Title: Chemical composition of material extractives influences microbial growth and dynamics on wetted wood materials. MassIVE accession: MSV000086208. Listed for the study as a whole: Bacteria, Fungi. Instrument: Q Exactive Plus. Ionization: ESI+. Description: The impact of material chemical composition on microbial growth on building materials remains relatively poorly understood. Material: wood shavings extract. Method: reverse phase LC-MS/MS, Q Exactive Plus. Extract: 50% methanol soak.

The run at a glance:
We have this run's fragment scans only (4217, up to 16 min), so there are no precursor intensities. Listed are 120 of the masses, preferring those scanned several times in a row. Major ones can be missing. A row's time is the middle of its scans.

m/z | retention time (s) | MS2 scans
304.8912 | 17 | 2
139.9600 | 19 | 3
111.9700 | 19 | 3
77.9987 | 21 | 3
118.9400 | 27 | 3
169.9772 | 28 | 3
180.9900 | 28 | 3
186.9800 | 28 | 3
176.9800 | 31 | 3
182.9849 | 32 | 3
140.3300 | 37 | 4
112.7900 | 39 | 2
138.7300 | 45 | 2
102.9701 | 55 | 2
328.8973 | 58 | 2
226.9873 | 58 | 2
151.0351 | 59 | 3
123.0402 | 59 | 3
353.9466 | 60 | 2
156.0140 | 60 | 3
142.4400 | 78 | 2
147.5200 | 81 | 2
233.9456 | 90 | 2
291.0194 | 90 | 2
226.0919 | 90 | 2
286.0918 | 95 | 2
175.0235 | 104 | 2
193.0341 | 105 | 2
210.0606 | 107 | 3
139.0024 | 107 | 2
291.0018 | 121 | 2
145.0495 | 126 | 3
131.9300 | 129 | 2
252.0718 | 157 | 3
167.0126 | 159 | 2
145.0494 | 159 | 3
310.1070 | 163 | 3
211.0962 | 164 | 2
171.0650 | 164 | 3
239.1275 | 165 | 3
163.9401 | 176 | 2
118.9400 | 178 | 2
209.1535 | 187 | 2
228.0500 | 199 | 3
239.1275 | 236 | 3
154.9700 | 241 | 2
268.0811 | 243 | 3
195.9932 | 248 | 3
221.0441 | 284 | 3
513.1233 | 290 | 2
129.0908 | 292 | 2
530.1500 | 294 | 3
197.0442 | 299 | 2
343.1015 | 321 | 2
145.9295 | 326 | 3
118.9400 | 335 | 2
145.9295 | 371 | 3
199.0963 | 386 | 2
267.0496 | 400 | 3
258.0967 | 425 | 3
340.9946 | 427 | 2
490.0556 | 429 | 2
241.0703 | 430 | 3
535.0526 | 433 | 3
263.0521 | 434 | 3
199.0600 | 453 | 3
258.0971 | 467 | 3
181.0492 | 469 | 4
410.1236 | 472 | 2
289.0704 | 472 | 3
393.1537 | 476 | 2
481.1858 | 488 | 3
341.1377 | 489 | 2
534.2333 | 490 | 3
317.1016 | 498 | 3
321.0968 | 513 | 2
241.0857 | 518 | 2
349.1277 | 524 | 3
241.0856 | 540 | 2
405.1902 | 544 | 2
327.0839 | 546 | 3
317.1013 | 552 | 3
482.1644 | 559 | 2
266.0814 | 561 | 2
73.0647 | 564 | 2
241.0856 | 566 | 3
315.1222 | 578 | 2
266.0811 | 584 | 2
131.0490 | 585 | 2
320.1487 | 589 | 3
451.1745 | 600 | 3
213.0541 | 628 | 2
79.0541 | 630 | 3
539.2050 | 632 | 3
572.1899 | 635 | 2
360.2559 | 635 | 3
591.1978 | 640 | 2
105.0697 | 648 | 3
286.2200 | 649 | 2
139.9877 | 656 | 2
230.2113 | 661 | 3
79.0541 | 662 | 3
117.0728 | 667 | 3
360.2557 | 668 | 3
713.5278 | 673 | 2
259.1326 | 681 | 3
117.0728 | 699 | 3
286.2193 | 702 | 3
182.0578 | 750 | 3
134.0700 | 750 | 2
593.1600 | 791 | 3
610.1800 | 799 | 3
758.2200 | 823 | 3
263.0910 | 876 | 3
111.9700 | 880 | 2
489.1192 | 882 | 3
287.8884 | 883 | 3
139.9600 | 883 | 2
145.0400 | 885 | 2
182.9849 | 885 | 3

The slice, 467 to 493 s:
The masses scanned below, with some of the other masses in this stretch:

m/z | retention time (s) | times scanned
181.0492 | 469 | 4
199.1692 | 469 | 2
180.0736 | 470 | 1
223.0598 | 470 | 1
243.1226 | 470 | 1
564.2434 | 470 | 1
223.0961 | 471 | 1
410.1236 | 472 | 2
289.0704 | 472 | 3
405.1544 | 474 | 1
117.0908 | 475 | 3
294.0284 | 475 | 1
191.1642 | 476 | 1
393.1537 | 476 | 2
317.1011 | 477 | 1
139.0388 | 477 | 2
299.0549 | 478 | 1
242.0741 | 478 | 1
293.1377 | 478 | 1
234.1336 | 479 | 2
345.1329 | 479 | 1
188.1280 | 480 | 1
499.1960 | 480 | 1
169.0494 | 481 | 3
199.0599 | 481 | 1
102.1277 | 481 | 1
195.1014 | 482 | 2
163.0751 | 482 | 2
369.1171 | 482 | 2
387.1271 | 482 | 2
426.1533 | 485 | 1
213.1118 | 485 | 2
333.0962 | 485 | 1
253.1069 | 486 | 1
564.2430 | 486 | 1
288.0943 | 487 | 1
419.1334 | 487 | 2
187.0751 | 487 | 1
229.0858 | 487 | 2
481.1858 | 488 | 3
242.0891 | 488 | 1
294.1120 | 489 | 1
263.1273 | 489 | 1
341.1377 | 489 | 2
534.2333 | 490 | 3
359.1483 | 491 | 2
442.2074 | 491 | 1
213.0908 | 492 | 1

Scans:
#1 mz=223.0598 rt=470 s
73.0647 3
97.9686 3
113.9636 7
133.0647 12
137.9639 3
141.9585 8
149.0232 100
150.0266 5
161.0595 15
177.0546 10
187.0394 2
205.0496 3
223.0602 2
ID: Likely formula C11H10O5 ([M+H]+, ion C11H11O5+). Estimated probability 0.98.
Fragment ions:
  133.0647 = C9H9O+ loss of C2H2O4
  149.0232 = C8H5O3+ loss of C3H6O2
  161.0595 = C10H9O2+ loss of CH2O3
  177.0546 = C10H9O3+ loss of CH2O2
  223.0602 = C11H11O5+ (precursor)
Ranked candidates for C11H10O5 [M+H]+:
  2-Succinylbenzoate, O=C(O)CCC(=O)c1ccccc1C(=O)O: 18%
  not listed: 82%

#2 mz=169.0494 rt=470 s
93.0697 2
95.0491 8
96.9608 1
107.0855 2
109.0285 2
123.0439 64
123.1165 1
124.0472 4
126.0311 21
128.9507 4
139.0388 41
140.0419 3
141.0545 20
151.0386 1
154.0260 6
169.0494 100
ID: Likely formula C8H8O4 ([M+H]+, ion C8H9O4+). Estimated probability 0.97.
Fragment ions:
  95.0491 = C6H7O+ loss of C2H2O3
  123.0439 = C7H7O2+ loss of CH2O2
  139.0388 = C7H7O3+ loss of CH2O
  141.0545 = C7H9O3+ loss of CO
  169.0494 = C8H9O4+ (precursor)

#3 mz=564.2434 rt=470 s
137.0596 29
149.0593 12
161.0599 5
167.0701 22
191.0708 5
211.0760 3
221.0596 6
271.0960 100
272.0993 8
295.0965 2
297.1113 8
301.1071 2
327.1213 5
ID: Likely formula C28H34O11 ([M+NH4]+, ion C28H38NO11+). Estimated probability 0.96.
Fragment ions:
  137.0596 = C8H9O2+
  149.0593 = C9H9O2+
  161.0599 = C10H9O2+
  167.0701 = C9H11O3+
  191.0708 = C11H11O3+
  221.0596 = C15H9O2+
  271.0960 = C16H15O4+
  297.1113 = C18H17O4+
  327.1213 = C19H19O5+

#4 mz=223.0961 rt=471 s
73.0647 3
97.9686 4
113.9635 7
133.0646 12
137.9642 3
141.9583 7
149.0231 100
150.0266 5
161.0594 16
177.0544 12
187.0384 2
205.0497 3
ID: Tentatively Diethyl phthalate, CCOC(=O)c1ccccc1C(=O)OCC (C12H14O4, [M+H]+). Estimated probability 0.57. Likely class: Benzene and substituted derivatives.
Fragment ions:
  133.0646 = C9H9O+ loss of C3H6O3
  149.0231 = C8H5O3+ loss of C4H10O
  161.0594 = C10H9O2+ loss of C2H6O2
  177.0544 = C10H9O3+ loss of C2H6O
Ranked candidates for C12H14O4 [M+H]+:
  Diethyl phthalate, CCOC(=O)c1ccccc1C(=O)OCC: 57%
  not listed: 43%

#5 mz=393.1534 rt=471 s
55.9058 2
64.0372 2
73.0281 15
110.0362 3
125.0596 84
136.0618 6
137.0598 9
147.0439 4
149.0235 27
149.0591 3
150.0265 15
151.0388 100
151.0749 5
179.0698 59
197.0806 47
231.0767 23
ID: The ion is C20H25O8+. Estimated probability 1.00. Likely class: Organooxygen compounds.
Fragment ions:
  73.0281 = C3H5O2+
  125.0596 = C7H9O2+
  137.0598 = C8H9O2+
  149.0235 = C8H5O3+
  151.0388 = C8H7O3+
  151.0749 = C9H11O2+
  179.0698 = C10H11O3+
  197.0806 = C10H13O4+ loss of C10H12O4

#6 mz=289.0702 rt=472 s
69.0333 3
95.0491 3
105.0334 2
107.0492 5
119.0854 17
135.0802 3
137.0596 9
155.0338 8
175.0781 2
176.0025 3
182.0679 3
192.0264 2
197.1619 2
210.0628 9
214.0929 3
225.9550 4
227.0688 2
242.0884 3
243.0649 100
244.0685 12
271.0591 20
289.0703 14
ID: Likely formula C15H12O6 ([M+H]+, ion C15H13O6+). Estimated probability 0.98.
Fragment ions:
  107.0492 = C7H7O+ loss of C8H6O5
  137.0596 = C8H9O2+ loss of C7H4O4
  155.0338 = C7H7O4+ loss of C8H6O2
  243.0649 = C14H11O4+ loss of CH2O2
  271.0591 = C15H11O5+ loss of H2O
  289.0703 = C15H13O6+ (precursor)
Ranked candidates for C15H12O6 [M+H]+:
  Dihydrokaempferol, O=C1c2c(O)cc(O)cc2OC(c2ccc(O)cc2)C1O: 7%
  Maesopsin, O=C1c2c(O)cc(O)cc2OC1(O)Cc1ccc(O)cc1: 5%
  not listed: 88%

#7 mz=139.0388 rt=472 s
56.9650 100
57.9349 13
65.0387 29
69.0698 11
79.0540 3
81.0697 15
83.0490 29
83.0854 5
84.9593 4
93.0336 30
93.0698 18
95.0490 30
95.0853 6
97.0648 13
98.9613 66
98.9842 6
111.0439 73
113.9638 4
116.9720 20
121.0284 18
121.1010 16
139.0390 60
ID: The ion is C7H7O3+.

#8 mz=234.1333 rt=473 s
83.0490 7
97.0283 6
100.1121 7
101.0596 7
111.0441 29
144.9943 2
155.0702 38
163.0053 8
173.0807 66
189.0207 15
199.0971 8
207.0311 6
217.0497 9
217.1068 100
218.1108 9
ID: Likely Lactone G (AA-DEG), O=C1CCCCC(=O)OCCOCCO1 (C10H16O5, [M+NH4]+). Estimated probability 0.83.
Fragment ions:
  83.0490 = C5H7O+ loss of C5H13NO4
  97.0283 = C5H5O2+
  101.0596 = C5H9O2+ loss of C5H11NO3
  111.0441 = C6H7O2+
  155.0702 = C8H11O3+
  173.0807 = C8H13O4+ loss of C2H7NO
  199.0971 = C10H15O4+ loss of H2O + NH3
  217.1068 = C10H17O5+ loss of NH3
Ranked candidates for C10H16O5 [M+NH4]+:
  Lactone G (AA-DEG), O=C1CCCCC(=O)OCCOCCO1: 83%
  not listed: 17%

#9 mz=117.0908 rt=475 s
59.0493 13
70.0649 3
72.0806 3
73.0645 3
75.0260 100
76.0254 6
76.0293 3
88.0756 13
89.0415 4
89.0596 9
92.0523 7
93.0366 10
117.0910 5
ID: Tentative composition C6H13O2+. This scan alone may not settle the call. Some main peaks are unassigned, so the spectrum may be mixed.

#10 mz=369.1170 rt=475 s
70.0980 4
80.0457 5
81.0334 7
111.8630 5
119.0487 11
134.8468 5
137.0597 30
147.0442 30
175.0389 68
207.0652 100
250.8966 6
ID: The ion is C17H21O9+. Estimated probability 1.00. Likely class: Cinnamic acids and derivatives.
Fragment ions:
  81.0334 = C5H5O+
  119.0487 = C8H7O+
  137.0597 = C8H9O2+
  147.0442 = C9H7O2+
  175.0389 = C10H7O3+ loss of C7H14O6
  207.0652 = C11H11O4+ loss of C6H10O5

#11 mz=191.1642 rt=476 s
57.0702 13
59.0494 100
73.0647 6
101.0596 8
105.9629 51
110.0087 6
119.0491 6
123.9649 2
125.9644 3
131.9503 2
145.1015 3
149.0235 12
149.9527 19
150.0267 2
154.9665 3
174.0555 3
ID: Likely formula C10H22O3 ([M+H]+, ion C10H23O3+). Estimated probability 0.81. Likely class: Organooxygen compounds.
Fragment ions:
  57.0702 = C4H9+ loss of C6H14O3
  59.0494 = C3H7O+ loss of C7H16O2
  73.0647 = C4H9O+ loss of C6H14O2
  101.0596 = C5H9O2+
Ranked candidates for C10H22O3 [M+H]+:
  1-(1-butoxypropan-2-yloxy)propan-2-ol, CCCCOCC(C)OCC(C)O: 18%
  2-(2-butoxypropoxy)propan-1-ol, CCCCOC(C)COC(C)CO: 5%
  not listed: 77%

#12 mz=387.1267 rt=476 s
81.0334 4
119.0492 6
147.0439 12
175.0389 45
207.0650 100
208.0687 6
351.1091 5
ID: Likely formula C17H22O10 ([M+H]+, ion C17H23O10+). Estimated probability 0.99.
Fragment ions:
  81.0334 = C5H5O+
  119.0492 = C8H7O+
  147.0439 = C9H7O2+
  175.0389 = C10H7O3+
  207.0650 = C11H11O4+ loss of C6H12O6
  351.1091 = C17H19O8+ loss of 2 H2O
Ranked candidates for C17H22O10 [M+H]+:
  COc1cc(C=CC(=O)OCC2OC(O)C(O)C(O)C2O)cc(OC)c1O: 11%
  Sinapoylhexoside, COc1cc(C=CC(=O)OC2OC(CO)C(O)C(O)C2O)cc(OC)c1O: 10%
  not listed: 79%

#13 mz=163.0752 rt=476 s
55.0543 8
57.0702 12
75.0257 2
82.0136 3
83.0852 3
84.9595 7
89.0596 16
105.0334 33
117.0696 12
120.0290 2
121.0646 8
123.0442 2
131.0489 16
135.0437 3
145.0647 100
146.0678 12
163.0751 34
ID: Likely formula C10H10O2 ([M+H]+, ion C10H11O2+). Estimated probability 0.93.
Fragment ions:
  55.0543 = C4H7+ loss of C6H4O2
  105.0334 = C7H5O+ loss of C3H6O
  117.0696 = C9H9+ loss of CH2O2
  121.0646 = C8H9O+ loss of C2H2O
  131.0489 = C9H7O+ loss of CH4O
  145.0647 = C10H9O+ loss of H2O
  163.0751 = C10H11O2+ (precursor)
Ranked candidates for C10H10O2 [M+H]+:
  Benzoylacetone, CC(=O)CC(=O)c1ccccc1: 35%
  3-methoxy-2,3-dihydroinden-1-one, COC1CC(=O)c2ccccc21: 4%
  not listed: 61%

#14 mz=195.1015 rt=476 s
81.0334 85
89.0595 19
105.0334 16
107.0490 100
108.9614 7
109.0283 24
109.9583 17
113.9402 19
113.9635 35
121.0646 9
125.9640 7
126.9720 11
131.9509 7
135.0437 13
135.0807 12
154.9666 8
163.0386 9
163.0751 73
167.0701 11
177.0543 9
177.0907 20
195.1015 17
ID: Tentative composition C11H15O3+. This scan alone may not settle the call. Estimated probability 0.86.
Fragment ions:
  81.0334 = C5H5O+ loss of C6H10O2
  105.0334 = C7H5O+ loss of C4H10O2
  107.0490 = C7H7O+ loss of C4H8O2
  109.0283 = C6H5O2+ loss of C5H10O
  121.0646 = C8H9O+ loss of C3H6O2
  135.0437 = C8H7O2+ loss of C3H8O
  135.0807 = C9H11O+ loss of C2H4O2
  163.0751 = C10H11O2+ loss of CH4O
  167.0701 = C9H11O3+ loss of C2H4
  177.0907 = C11H13O2+ loss of H2O
  195.1015 = C11H15O3+ (precursor)

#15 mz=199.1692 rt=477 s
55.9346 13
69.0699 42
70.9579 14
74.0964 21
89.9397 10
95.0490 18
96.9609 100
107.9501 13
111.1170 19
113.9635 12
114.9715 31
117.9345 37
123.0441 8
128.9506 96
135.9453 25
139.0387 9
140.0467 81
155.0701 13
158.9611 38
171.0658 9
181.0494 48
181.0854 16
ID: Likely formula C12H22O2 ([M+H]+, ion C12H23O2+). Some main peaks are unassigned, so the spectrum may be mixed.

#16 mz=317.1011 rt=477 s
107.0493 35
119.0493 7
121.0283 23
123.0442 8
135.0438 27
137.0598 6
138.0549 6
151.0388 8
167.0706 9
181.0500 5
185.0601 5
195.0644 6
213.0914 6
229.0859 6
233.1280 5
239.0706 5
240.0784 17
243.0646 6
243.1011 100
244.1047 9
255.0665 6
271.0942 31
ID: Likely formula C17H16O6 ([M+H]+, ion C17H17O6+). Estimated probability 0.71.
Fragment ions:
  107.0493 = C7H7O+
  119.0493 = C8H7O+ loss of C9H10O5
  121.0283 = C7H5O2+ loss of C10H12O4
  123.0442 = C7H7O2+ loss of C10H10O4
  135.0438 = C8H7O2+ loss of C9H10O4
  137.0598 = C8H9O2+ loss of C9H8O4
  151.0388 = C8H7O3+ loss of C9H10O3
  167.0706 = C9H11O3+ loss of C8H6O3
  181.0500 = C9H9O4+ loss of C8H8O2
  185.0601 = C12H9O2+ loss of C5H8O4
  195.0644 = C10H11O4+ loss of C7H6O2
  213.0914 = C14H13O2+ loss of C3H4O4
  229.0859 = C14H13O3+ loss of C3H4O3
  239.0706 = C15H11O3+ loss of C2H6O3
  243.0646 = C14H11O4+ loss of C3H6O2
  243.1011 = C15H15O3+ loss of C2H2O3
  255.0665 = C15H11O4+ loss of C2H6O2
  271.0942 = C16H15O4+ loss of CH2O2
Ranked candidates for C17H16O6 [M+H]+:
  6-Methyl-7-O-methylaromadendrin, COc1cc2c(c(O)c1C)C(=O)C(O)C(c1ccc(O)cc1)O2: 38%
  UNII-2NV2ISC8M2, COc1cc(OC)c2c(c1)OC(c1ccc(O)cc1)C(O)C2=O: 9%
  COc1c(C)c(O)cc2c1C(=O)C(O)C(c1ccc(O)cc1)O2: 6%
  COc1cc2c(c(O)c1C)C(=O)C(O)C(c1ccccc1O)O2: 4%
  not listed: 43%

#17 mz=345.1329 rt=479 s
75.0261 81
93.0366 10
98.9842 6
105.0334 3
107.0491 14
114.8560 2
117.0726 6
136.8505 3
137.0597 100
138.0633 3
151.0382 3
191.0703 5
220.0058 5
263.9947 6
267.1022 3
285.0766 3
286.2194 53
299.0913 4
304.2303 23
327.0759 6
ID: Likely formula C19H20O6 ([M+H]+, ion C19H21O6+). Some main peaks are unassigned, so the spectrum may be mixed.

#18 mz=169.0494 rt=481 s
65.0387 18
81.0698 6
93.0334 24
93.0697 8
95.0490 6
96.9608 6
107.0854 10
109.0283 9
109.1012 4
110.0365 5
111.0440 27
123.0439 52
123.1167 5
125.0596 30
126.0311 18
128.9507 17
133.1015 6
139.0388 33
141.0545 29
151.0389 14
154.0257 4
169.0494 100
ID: Likely formula C8H8O4 ([M+H]+, ion C8H9O4+). Estimated probability 0.84.
Fragment ions:
  65.0387 = C5H5+ loss of C3H4O4
  81.0698 = C6H9+ loss of C2O4
  93.0334 = C6H5O+ loss of C2H4O3
  95.0490 = C6H7O+ loss of C2H2O3
  109.0283 = C6H5O2+ loss of C2H4O2
  111.0440 = C6H7O2+ loss of C2H2O2
  123.0439 = C7H7O2+ loss of CH2O2
  125.0596 = C7H9O2+ loss of CO2
  139.0388 = C7H7O3+ loss of CH2O
  141.0545 = C7H9O3+ loss of CO
  151.0389 = C8H7O3+ loss of H2O
  169.0494 = C8H9O4+ (precursor)

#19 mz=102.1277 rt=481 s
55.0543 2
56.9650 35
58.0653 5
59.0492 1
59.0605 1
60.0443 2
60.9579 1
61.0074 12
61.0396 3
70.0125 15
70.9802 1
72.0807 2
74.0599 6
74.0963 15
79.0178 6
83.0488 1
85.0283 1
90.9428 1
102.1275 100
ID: The ion is C6H16N+.

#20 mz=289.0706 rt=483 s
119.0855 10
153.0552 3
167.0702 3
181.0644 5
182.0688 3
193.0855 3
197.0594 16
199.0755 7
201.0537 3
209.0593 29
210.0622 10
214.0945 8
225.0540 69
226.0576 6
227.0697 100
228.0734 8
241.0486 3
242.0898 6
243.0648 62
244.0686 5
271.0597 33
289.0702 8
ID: Likely formula C15H12O6 ([M+H]+, ion C15H13O6+). Estimated probability 0.95.
Fragment ions:
  181.0644 = C13H9O+ loss of C2H4O5
  197.0594 = C13H9O2+ loss of C2H4O4
  199.0755 = C13H11O2+ loss of C2H2O4
  209.0593 = C14H9O2+ loss of CH4O4
  225.0540 = C14H9O3+ loss of CH2O2 + H2O
  227.0697 = C14H11O3+ loss of CH2O3
  243.0648 = C14H11O4+ loss of CH2O2
  271.0597 = C15H11O5+ loss of H2O
  289.0702 = C15H13O6+ (precursor)

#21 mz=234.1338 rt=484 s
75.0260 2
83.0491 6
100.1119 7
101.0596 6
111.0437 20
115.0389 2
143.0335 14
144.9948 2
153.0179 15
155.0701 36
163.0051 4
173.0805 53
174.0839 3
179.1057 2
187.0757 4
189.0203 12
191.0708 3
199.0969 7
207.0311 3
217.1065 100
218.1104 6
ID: Likely Lactone G (AA-DEG), O=C1CCCCC(=O)OCCOCCO1 (C10H16O5, [M+NH4]+). Estimated probability 0.82.
Fragment ions:
  83.0491 = C5H7O+ loss of C5H13NO4
  101.0596 = C5H9O2+ loss of C5H11NO3
  111.0437 = C6H7O2+
  155.0701 = C8H11O3+
  173.0805 = C8H13O4+ loss of C2H7NO
  199.0969 = C10H15O4+ loss of H2O + NH3
  217.1065 = C10H17O5+ loss of NH3
Ranked candidates for C10H16O5 [M+NH4]+:
  Lactone G (AA-DEG), O=C1CCCCC(=O)OCCOCCO1: 82%
  not listed: 18%

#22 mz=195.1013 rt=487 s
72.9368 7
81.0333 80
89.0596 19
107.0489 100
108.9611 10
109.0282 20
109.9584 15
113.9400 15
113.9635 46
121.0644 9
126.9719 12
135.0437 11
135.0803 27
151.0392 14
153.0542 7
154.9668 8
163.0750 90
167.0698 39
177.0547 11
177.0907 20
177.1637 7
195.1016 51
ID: Tentative composition C11H15O3+. This scan alone may not settle the call. Estimated probability 0.87.
Fragment ions:
  81.0333 = C5H5O+ loss of C6H10O2
  107.0489 = C7H7O+ loss of C4H8O2
  109.0282 = C6H5O2+ loss of C5H10O
  121.0644 = C8H9O+ loss of C3H6O2
  135.0437 = C8H7O2+ loss of C3H8O
  135.0803 = C9H11O+ loss of C2H4O2
  151.0392 = C8H7O3+ loss of C3H8
  153.0542 = C8H9O3+ loss of C3H6
  163.0750 = C10H11O2+ loss of CH4O
  167.0698 = C9H11O3+ loss of C2H4
  177.0907 = C11H13O2+ loss of H2O
  195.1016 = C11H15O3+ (precursor)

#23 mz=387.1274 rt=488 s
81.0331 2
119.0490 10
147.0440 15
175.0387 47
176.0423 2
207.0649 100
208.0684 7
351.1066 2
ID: Likely formula C17H22O10 ([M+H]+, ion C17H23O10+). Estimated probability 0.99. Likely class: Cinnamic acids and derivatives.
Fragment ions:
  119.0490 = C8H7O+
  147.0440 = C9H7O2+
  175.0387 = C10H7O3+
  207.0649 = C11H11O4+ loss of C6H12O6
Ranked candidates for C17H22O10 [M+H]+:
  COc1cc(C=CC(=O)OCC2OC(O)C(O)C(O)C2O)cc(OC)c1O: 11%
  Sinapoylhexoside, COc1cc(C=CC(=O)OC2OC(CO)C(O)C(O)C2O)cc(OC)c1O: 10%
  not listed: 79%

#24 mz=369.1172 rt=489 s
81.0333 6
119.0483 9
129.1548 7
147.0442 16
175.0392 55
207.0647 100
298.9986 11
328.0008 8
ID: This mass peaks at the same time as that of scan 12, and the two masses fit one molecule, C17H22O10, as [M+H]+ there and [M+H-H2O]+ here. So this ion is probably C17H21O9+.
Fragment ions:
  81.0333 = C5H5O+
  119.0483 = C8H7O+
  147.0442 = C9H7O2+
  175.0392 = C10H7O3+ loss of C7H14O6
  207.0647 = C11H11O4+ loss of C6H10O5

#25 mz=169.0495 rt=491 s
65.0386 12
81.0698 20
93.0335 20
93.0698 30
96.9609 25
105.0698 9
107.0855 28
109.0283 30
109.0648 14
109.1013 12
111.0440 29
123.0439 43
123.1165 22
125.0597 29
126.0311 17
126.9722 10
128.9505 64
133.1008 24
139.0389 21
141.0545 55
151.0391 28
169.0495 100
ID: Likely formula C8H8O4 ([M+H]+, ion C8H9O4+). Estimated probability 0.96.
Fragment ions:
  65.0386 = C5H5+ loss of C3H4O4
  81.0698 = C6H9+ loss of C2O4
  93.0335 = C6H5O+ loss of C2H4O3
  109.0283 = C6H5O2+ loss of C2H4O2
  111.0440 = C6H7O2+ loss of C2H2O2
  123.0439 = C7H7O2+ loss of CH2O2
  125.0597 = C7H9O2+ loss of CO2
  139.0389 = C7H7O3+ loss of CH2O
  141.0545 = C7H9O3+ loss of CO
  151.0391 = C8H7O3+ loss of H2O
  169.0495 = C8H9O4+ (precursor)
Ranked candidates for C8H8O4 [M+H]+:
  2,6-Dimethoxyquinone, COC1=CC(=O)C=C(OC)C1=O: 16%
  2,5-Dimethoxy-1,4-benzoquinone, COC1=CC(=O)C(OC)=CC1=O: 10%
  4,5-dimethoxycyclohexa-3,5-diene-1,2-dione, COC1=CC(=O)C(=O)C=C1OC: 4%
  3,5-dimethoxycyclohexa-3,5-diene-1,2-dione, COC1=CC(=O)C(=O)C(OC)=C1: 4%
  not listed: 66%

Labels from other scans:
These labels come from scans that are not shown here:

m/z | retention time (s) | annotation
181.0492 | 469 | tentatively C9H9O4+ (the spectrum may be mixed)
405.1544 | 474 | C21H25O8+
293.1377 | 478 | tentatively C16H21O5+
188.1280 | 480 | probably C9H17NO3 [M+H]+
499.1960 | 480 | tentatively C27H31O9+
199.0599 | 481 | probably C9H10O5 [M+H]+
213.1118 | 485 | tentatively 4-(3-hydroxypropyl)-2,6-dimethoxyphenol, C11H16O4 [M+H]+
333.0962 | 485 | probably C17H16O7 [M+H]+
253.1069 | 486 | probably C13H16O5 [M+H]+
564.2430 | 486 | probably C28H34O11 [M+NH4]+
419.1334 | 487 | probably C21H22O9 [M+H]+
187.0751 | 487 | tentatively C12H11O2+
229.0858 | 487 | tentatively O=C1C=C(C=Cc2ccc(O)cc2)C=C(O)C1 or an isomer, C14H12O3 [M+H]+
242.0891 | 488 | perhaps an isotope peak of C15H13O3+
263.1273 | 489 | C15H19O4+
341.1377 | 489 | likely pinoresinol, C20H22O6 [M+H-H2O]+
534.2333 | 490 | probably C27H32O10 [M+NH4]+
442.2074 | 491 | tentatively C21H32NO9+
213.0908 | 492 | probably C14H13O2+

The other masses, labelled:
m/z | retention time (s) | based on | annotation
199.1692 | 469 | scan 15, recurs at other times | probably C12H22O2 [M+H]+ (the spectrum may be mixed) (perhaps background, or a peak's tail)
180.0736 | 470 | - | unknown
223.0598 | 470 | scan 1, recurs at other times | probably C11H10O5 [M+H]+ (perhaps background, or a peak's tail)
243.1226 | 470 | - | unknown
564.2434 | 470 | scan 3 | probably C28H34O11 [M+NH4]+
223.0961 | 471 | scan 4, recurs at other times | tentatively Diethyl phthalate, C12H14O4 [M+H]+, usually a lab contaminant (perhaps background, or a peak's tail)
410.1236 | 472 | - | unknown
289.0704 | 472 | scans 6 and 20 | probably C15H12O6 [M+H]+
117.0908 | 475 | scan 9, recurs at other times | tentatively C6H13O2+ (the spectrum may be mixed) (perhaps background, or a peak's tail)
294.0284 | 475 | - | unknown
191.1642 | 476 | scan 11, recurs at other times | probably C10H22O3 [M+H]+ (perhaps background, or a peak's tail)
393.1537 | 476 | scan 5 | C20H25O8+
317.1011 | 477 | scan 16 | probably C17H16O6 [M+H]+
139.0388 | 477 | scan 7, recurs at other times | probably C7H7O3+ (perhaps background, or a peak's tail)
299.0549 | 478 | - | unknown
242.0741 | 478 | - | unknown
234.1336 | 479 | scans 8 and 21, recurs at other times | likely Lactone G (AA-DEG), C10H16O5 [M+NH4]+, usually a lab contaminant (perhaps background, or a peak's tail)
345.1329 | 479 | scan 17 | probably C19H20O6 [M+H]+ (the spectrum may be mixed)
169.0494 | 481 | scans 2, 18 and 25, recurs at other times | probably C8H8O4 [M+H]+ (perhaps background, or a peak's tail)
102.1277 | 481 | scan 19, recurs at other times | probably C6H16N+ (perhaps background, or a peak's tail)
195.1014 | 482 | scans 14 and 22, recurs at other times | tentatively C11H15O3+ (perhaps background, or a peak's tail)
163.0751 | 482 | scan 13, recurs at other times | probably C10H10O2 [M+H]+ (perhaps background, or a peak's tail)
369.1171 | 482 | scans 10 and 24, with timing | probably [M+H-H2O]+ of the molecule that gives 387.1271 (C17H22O10)
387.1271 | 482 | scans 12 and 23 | probably C17H22O10 [M+H]+
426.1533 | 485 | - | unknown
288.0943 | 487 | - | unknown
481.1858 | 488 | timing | probably [M+H-2H2O]+ of the molecule that gives 534.2333 (C27H32O10)
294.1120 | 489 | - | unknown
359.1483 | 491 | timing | probably [M+H]+ of the molecule that gives 341.1377 (likely pinoresinol)

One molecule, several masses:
- At 482 s, 2 masses probably come from one molecule, C17H22O10: 387.1271 [M+H]+ and 369.1171 [M+H-H2O]+.
- At 489 s, 2 masses probably come from one molecule, likely pinoresinol (C20H22O6): 341.1377 [M+H-H2O]+ and 359.1483 [M+H]+.
- At 490 s, 2 masses probably come from one molecule, C27H32O10: 534.2333 [M+NH4]+ and 481.1858 [M+H-2H2O]+.